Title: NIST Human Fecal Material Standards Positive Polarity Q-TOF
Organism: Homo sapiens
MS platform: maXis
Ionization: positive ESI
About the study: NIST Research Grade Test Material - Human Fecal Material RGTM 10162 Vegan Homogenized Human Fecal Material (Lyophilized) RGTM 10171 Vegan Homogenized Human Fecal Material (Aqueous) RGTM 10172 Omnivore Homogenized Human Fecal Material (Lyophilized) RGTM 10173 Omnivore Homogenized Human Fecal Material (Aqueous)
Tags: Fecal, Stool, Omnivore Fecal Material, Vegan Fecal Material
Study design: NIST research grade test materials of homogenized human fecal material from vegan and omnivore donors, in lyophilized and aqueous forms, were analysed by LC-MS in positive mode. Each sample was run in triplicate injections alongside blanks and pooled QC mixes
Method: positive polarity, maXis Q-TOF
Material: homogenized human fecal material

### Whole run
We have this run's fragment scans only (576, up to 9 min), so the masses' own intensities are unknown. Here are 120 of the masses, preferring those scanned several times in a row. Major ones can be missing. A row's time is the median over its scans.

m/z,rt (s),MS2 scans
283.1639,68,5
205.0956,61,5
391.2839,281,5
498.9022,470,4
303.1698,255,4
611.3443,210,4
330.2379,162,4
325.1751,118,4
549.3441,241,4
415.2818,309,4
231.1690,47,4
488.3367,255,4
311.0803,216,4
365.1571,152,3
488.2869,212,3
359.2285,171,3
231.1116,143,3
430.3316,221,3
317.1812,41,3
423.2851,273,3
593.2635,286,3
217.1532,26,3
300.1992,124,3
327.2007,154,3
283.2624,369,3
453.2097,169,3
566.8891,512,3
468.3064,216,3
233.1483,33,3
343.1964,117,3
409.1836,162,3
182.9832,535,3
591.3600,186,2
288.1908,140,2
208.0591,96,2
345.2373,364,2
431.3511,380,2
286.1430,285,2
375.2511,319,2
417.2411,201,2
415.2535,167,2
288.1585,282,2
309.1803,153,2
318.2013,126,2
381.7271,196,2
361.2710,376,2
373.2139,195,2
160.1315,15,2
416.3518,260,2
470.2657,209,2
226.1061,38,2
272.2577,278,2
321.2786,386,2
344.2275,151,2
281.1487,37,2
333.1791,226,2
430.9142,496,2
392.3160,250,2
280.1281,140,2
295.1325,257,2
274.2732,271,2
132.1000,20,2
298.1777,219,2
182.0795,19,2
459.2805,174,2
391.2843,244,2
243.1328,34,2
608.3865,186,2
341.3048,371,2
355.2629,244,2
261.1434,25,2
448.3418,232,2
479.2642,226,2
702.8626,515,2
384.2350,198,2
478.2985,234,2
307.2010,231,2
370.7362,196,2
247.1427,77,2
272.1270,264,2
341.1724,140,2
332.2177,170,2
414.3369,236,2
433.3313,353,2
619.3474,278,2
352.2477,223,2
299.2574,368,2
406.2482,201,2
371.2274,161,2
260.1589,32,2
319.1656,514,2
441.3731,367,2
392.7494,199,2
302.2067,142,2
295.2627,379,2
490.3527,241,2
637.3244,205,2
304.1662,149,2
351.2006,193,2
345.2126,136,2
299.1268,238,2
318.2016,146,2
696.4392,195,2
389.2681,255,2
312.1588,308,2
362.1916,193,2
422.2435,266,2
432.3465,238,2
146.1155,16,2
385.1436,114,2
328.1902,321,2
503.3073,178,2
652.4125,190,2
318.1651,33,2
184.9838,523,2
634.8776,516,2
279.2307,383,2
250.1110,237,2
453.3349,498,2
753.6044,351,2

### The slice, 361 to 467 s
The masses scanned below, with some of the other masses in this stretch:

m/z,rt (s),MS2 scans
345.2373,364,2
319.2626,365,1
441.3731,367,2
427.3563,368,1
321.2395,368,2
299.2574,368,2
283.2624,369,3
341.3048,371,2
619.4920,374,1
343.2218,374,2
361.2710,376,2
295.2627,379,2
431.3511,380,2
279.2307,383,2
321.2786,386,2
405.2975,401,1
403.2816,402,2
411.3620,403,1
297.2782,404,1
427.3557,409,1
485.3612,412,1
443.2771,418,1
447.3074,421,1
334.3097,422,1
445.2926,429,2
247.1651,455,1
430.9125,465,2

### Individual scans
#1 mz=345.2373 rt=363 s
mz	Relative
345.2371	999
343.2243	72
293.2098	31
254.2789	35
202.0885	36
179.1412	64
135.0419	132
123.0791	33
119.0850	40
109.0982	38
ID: Best ion formula, uncertain: C20H34NaO3+. Another ion of the same compound would help confirm this.
Assigned peaks:
- 345.2371 = C20H34NaO3+ (precursor)
- 293.2098 = C18H29O3+ (loss of C2H5Na)
- 179.1412 = C12H19O+ (loss of C8H15NaO2)
- 123.0791 = C8H11O+
- 119.0850 = C9H11+

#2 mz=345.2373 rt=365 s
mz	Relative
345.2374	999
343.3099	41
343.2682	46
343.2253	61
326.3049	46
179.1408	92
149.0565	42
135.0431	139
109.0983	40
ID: Best ion formula, uncertain: C20H34NaO3+. Another ion of the same compound would help confirm this.
Assigned peaks:
- 345.2374 = C20H34NaO3+ (precursor)
- 179.1408 = C12H19O+ (loss of C8H15NaO2)
- 135.0431 = C8H7O2+

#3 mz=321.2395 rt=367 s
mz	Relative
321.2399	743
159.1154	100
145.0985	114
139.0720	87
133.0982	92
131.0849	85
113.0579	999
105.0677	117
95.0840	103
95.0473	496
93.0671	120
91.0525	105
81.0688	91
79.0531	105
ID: [M+Na]+ of C18H34O3; best candidate, uncertain: 10-Oxooctadecanoic acid, CCCCCCCCC(=O)CCCCCCCCC(=O)O. Class: Fatty Acyls. Another ion of the same compound would help confirm this.
Assigned peaks:
- 321.2399 = C18H34NaO3+ (precursor)
- 159.1154 = C12H15+
- 139.0720 = C6H12NaO2+ (loss of C12H22O)
- 131.0849 = C10H11+
- 113.0579 = C6H9O2+
- 95.0840 = C7H11+
- 81.0688 = C6H9+
- 79.0531 = C6H7+

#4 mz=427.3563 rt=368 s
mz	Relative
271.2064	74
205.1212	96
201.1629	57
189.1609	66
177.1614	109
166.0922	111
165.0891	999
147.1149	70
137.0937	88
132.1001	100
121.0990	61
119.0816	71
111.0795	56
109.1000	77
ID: Best ion formula, uncertain: C29H47O2+. Class: Prenol lipids.
Ranked candidates for C29H46O2 [M+H]+:
- CC(C)=CCCC(C)=CCCC(C)CCCC1(C)CCc2c(C)c(O)c(C)c(C)c2O1, p=27%
- CC(C)=CCCC(C)=CCCC(C)=CCCC(C)CCc1c(C)c(O)c(C)c(C)c1O, p=4%
- something else, p=69%
Assigned peaks:
- 205.1212 = C13H17O2+
- 201.1629 = C15H21+
- 189.1609 = C14H21+
- 177.1614 = C13H21+
- 165.0891 = C10H13O2+
- 147.1149 = C11H15+
- 137.0937 = C9H13O+
- 121.0990 = C9H13+
- 111.0795 = C7H11O+
- 109.1000 = C8H13+

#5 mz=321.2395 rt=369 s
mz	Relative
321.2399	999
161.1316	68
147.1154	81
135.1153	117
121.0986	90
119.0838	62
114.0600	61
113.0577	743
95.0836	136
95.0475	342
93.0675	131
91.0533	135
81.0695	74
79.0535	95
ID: [M+Na]+ of C18H34O3; best candidate, uncertain: 10-Oxooctadecanoic acid, CCCCCCCCC(=O)CCCCCCCCC(=O)O. Class: Fatty Acyls. Another ion of the same compound would help confirm this.
Assigned peaks:
- 321.2399 = C18H34NaO3+ (precursor)
- 161.1316 = C12H17+
- 147.1154 = C11H15+
- 135.1153 = C10H15+
- 119.0838 = C9H11+
- 95.0475 = C6H7O+
- 91.0533 = C7H7+
- 81.0695 = C6H9+
- 79.0535 = C6H7+

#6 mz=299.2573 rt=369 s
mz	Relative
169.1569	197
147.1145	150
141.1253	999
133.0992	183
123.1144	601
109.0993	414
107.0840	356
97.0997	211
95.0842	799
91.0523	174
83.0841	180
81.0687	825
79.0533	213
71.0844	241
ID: Elutes with scan 3, and the two masses fit one molecule, C18H34O3, as [M+Na]+ there and [M+H]+ here. [M+H]+ of C18H34O3; best candidate, uncertain: 10-Oxooctadecanoic acid, CCCCCCCCC(=O)CCCCCCCCC(=O)O. Class: Fatty Acyls.
Ranked candidates for C18H34O3 [M+H]+:
- 10-Oxooctadecanoic acid, CCCCCCCCC(=O)CCCCCCCCC(=O)O, p=65%
- something else, p=35%
Assigned peaks:
- 169.1569 = C11H21O+ (loss of C7H14O2)
- 147.1145 = C11H15+
- 141.1253 = C9H17O+ (loss of C9H18O2)
- 133.0992 = C10H13+
- 123.1144 = C9H15+ (loss of C9H20O3)
- 109.0993 = C8H13+ (loss of C10H22O3)
- 107.0840 = C8H11+
- 97.0997 = C7H13+
- 95.0842 = C7H11+
- 91.0523 = C7H7+
- 83.0841 = C6H11+
- 81.0687 = C6H9+
- 79.0533 = C6H7+
- 71.0844 = C5H11+

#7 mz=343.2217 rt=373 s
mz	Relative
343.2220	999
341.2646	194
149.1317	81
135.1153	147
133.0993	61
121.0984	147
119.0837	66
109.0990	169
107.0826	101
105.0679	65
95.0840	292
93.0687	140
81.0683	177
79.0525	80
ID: Best ion formula, uncertain: C20H32NaO3+. Another ion of the same compound would help confirm this.
Assigned peaks:
- 343.2220 = C20H32NaO3+ (precursor)
- 149.1317 = C11H17+ (loss of C9H15NaO3)
- 135.1153 = C10H15+
- 133.0993 = C10H13+
- 119.0837 = C9H11+
- 95.0840 = C7H11+
- 93.0687 = C7H9+

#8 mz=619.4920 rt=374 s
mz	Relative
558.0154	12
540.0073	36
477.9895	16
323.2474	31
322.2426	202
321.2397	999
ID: Best ion formula, uncertain: C36H68NaO6+. This scan alone may not settle the call.

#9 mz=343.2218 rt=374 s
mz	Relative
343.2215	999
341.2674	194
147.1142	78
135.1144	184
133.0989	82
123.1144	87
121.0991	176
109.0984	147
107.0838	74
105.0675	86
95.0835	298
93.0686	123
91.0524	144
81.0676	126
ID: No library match. No confident formula.

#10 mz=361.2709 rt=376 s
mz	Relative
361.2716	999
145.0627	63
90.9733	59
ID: The ion is C21H38NaO3+. Another ion of the same compound would help confirm this.

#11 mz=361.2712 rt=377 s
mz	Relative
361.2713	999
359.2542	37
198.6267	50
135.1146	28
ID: The ion is C21H38NaO3+. Another ion of the same compound would help confirm this.

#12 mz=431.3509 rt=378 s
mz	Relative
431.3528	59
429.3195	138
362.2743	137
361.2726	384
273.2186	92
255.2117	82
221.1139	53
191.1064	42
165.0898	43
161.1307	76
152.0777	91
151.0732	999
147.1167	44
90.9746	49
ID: Best ion formula, uncertain: C28H47O3+.
Ranked candidates for C28H46O3 [M+H]+:
- Cc1c(O)cc2c(c1C)OC(C)(CCCC(C)CCCC(C)CCCC(C)C)CC2=O, p=8%
- Cc1c(O)cc2c(c1C)OC(C)(CCCC(C)CCCC(C)CCC1OC1(C)C)CC2 (in silico), p=7%
- something else, p=85%
Assigned peaks:
- 361.2726 = C23H37O3+ (loss of C5H10)
- 273.2186 = C19H29O+ (loss of C9H18O2)
- 221.1139 = C13H17O3+
- 191.1064 = C12H15O2+
- 165.0898 = C10H13O2+
- 161.1307 = C12H17+
- 151.0732 = C9H11O2+
- 147.1167 = C11H15+

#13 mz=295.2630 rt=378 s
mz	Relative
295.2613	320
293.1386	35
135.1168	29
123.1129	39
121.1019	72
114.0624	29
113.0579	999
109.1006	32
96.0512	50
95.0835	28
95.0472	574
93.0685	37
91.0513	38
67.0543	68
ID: Likely formula C19H34O2 ([M+H]+, ion C19H35O2+).
Assigned peaks:
- 295.2613 = C19H35O2+ (precursor)
- 113.0579 = C6H9O2+ (loss of C13H26)
- 95.0472 = C6H7O+
- 67.0543 = C5H7+

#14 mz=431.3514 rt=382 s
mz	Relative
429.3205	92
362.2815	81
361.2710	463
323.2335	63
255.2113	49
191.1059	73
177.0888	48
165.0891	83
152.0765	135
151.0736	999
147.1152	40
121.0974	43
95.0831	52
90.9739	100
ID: Best ion formula, uncertain: C28H47O3+.
Assigned peaks:
- 361.2710 = C23H37O3+ (loss of C5H10)
- 191.1059 = C12H15O2+
- 177.0888 = C11H13O2+
- 165.0891 = C10H13O2+
- 151.0736 = C9H11O2+
- 147.1152 = C11H15+
- 95.0831 = C7H11+

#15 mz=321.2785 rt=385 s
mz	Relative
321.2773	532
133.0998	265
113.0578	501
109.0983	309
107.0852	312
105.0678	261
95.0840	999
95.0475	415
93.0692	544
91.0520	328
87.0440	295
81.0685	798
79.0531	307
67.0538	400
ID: Likely formula C21H36O2 ([M+H]+, ion C21H37O2+).
Assigned peaks:
- 321.2773 = C21H37O2+ (precursor)
- 133.0998 = C10H13+ (loss of C11H24O2)
- 113.0578 = C6H9O2+
- 107.0852 = C8H11+
- 105.0678 = C8H9+
- 95.0840 = C7H11+
- 95.0475 = C6H7O+
- 93.0692 = C7H9+
- 91.0520 = C7H7+
- 87.0440 = C4H7O2+
- 81.0685 = C6H9+
- 79.0531 = C6H7+
- 67.0538 = C5H7+

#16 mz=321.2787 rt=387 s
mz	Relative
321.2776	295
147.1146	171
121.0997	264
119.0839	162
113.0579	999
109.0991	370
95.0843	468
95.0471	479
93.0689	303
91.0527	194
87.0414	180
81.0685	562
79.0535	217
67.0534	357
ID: Likely formula C21H36O2 ([M+H]+, ion C21H37O2+).
Assigned peaks:
- 321.2776 = C21H37O2+ (precursor)
- 147.1146 = C11H15+ (loss of C10H22O2)
- 121.0997 = C9H13+
- 119.0839 = C9H11+
- 113.0579 = C6H9O2+
- 109.0991 = C8H13+
- 95.0843 = C7H11+
- 95.0471 = C6H7O+
- 93.0689 = C7H9+
- 91.0527 = C7H7+
- 81.0685 = C6H9+
- 79.0535 = C6H7+
- 67.0534 = C5H7+

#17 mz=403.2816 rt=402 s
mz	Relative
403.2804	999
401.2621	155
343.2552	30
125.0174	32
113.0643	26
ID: Best ion formula, uncertain: C23H40NaO4+. This scan alone may not settle the call.

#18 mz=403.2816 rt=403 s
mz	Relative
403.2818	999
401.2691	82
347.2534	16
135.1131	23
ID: Best ion formula, uncertain: C23H40NaO4+. This scan alone may not settle the call.

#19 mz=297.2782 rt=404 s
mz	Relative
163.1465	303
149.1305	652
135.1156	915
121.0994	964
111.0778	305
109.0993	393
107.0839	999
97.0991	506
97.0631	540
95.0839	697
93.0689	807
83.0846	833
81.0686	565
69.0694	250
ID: Tentatively the lipid FA 18:1 methyl ester (C19H36O2, [M+H]+).
Assigned peaks:
- 163.1465 = C12H19+
- 149.1305 = C11H17+
- 135.1156 = C10H15+
- 121.0994 = C9H13+
- 111.0778 = C7H11O+ (loss of C12H26O)
- 109.0993 = C8H13+ (loss of C11H24O2)
- 107.0839 = C8H11+
- 97.0991 = C7H13+
- 97.0631 = C6H9O+
- 95.0839 = C7H11+
- 93.0689 = C7H9+
- 83.0846 = C6H11+
- 81.0686 = C6H9+
- 69.0694 = C5H9+

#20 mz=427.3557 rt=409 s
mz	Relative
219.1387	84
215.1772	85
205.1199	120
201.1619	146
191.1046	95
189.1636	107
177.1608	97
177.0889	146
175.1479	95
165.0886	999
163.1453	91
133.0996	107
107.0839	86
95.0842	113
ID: Best ion formula, uncertain: C29H47O2+.
Ranked candidates for C29H46O2 [M+H]+:
- CC(C)=CCCC(C)=CCCC(C)CCCC1(C)CCc2c(C)c(O)c(C)c(C)c2O1, p=43%
- CC(C)=CCCC(C)=CCCC(C)=CCCC(C)CCc1c(C)c(O)c(C)c(C)c1O, p=4%
- something else, p=53%
Assigned peaks:
- 215.1772 = C16H23+
- 205.1199 = C13H17O2+
- 201.1619 = C15H21+
- 191.1046 = C12H15O2+
- 189.1636 = C14H21+
- 177.1608 = C13H21+
- 177.0889 = C11H13O2+
- 175.1479 = C13H19+
- 165.0886 = C10H13O2+
- 163.1453 = C12H19+
- 133.0996 = C10H13+
- 107.0839 = C8H11+
- 95.0842 = C7H11+

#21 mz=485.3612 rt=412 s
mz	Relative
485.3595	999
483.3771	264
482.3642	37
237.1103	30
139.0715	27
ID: The ion is C29H50NaO4+. Another ion of the same compound would help confirm this.

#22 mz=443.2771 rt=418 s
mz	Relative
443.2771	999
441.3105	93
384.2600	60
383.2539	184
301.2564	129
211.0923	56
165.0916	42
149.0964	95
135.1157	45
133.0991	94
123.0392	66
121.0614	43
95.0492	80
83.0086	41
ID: Likely formula C25H40O5 ([M+Na]+, ion C25H40NaO5+). This scan alone may not settle the call.
Assigned peaks:
- 443.2771 = C25H40NaO5+ (precursor)
- 135.1157 = C10H15+
- 123.0392 = C5H8NaO2+
- 121.0614 = C6H10NaO+
- 95.0492 = C6H7O+
- 83.0086 = C2H4NaO2+

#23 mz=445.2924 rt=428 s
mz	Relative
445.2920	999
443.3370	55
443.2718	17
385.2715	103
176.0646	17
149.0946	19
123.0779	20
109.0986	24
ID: Likely formula C25H42O5 ([M+Na]+, ion C25H42NaO5+). This scan alone may not settle the call.
Assigned peaks:
- 445.2920 = C25H42NaO5+ (precursor)
- 149.0946 = C10H13O+

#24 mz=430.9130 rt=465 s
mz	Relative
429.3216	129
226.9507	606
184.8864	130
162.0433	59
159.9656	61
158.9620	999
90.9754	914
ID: Likely salt cluster ion.

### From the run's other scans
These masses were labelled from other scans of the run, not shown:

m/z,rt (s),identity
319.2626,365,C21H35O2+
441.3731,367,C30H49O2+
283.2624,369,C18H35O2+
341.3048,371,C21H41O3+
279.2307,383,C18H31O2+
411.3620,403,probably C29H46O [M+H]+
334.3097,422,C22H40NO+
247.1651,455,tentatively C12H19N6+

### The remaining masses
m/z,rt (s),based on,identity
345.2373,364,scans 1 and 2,tentatively C20H34NaO3+
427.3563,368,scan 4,tentatively C29H47O2+
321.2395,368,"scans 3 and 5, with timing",probably [M+Na]+ of the molecule that gives 299.2574 (tentatively 10-Oxooctadecanoic acid)
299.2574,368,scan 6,"tentatively 10-Oxooctadecanoic acid, C18H34O3 [M+H]+"
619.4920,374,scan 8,tentatively C36H68NaO6+
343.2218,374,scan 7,tentatively C20H32NaO3+
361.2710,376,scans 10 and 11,probably C21H38NaO3+
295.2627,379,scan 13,probably C19H34O2 [M+H]+
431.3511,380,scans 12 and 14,tentatively C28H47O3+
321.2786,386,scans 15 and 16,probably C21H36O2 [M+H]+
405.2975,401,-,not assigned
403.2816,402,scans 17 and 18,tentatively C23H40NaO4+
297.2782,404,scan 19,"tentatively FA 18:1 methyl ester, C19H36O2 [M+H]+"
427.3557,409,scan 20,tentatively C29H47O2+
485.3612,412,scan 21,probably C29H50NaO4+
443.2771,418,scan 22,probably C25H40O5 [M+Na]+
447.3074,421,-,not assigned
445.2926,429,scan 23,probably C25H42O5 [M+Na]+
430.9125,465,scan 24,probably a salt cluster ion

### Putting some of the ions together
- At 368 s, 2 masses probably come from one molecule, tentatively 10-Oxooctadecanoic acid (C18H34O3): 299.2574 [M+H]+ and 321.2395 [M+Na]+.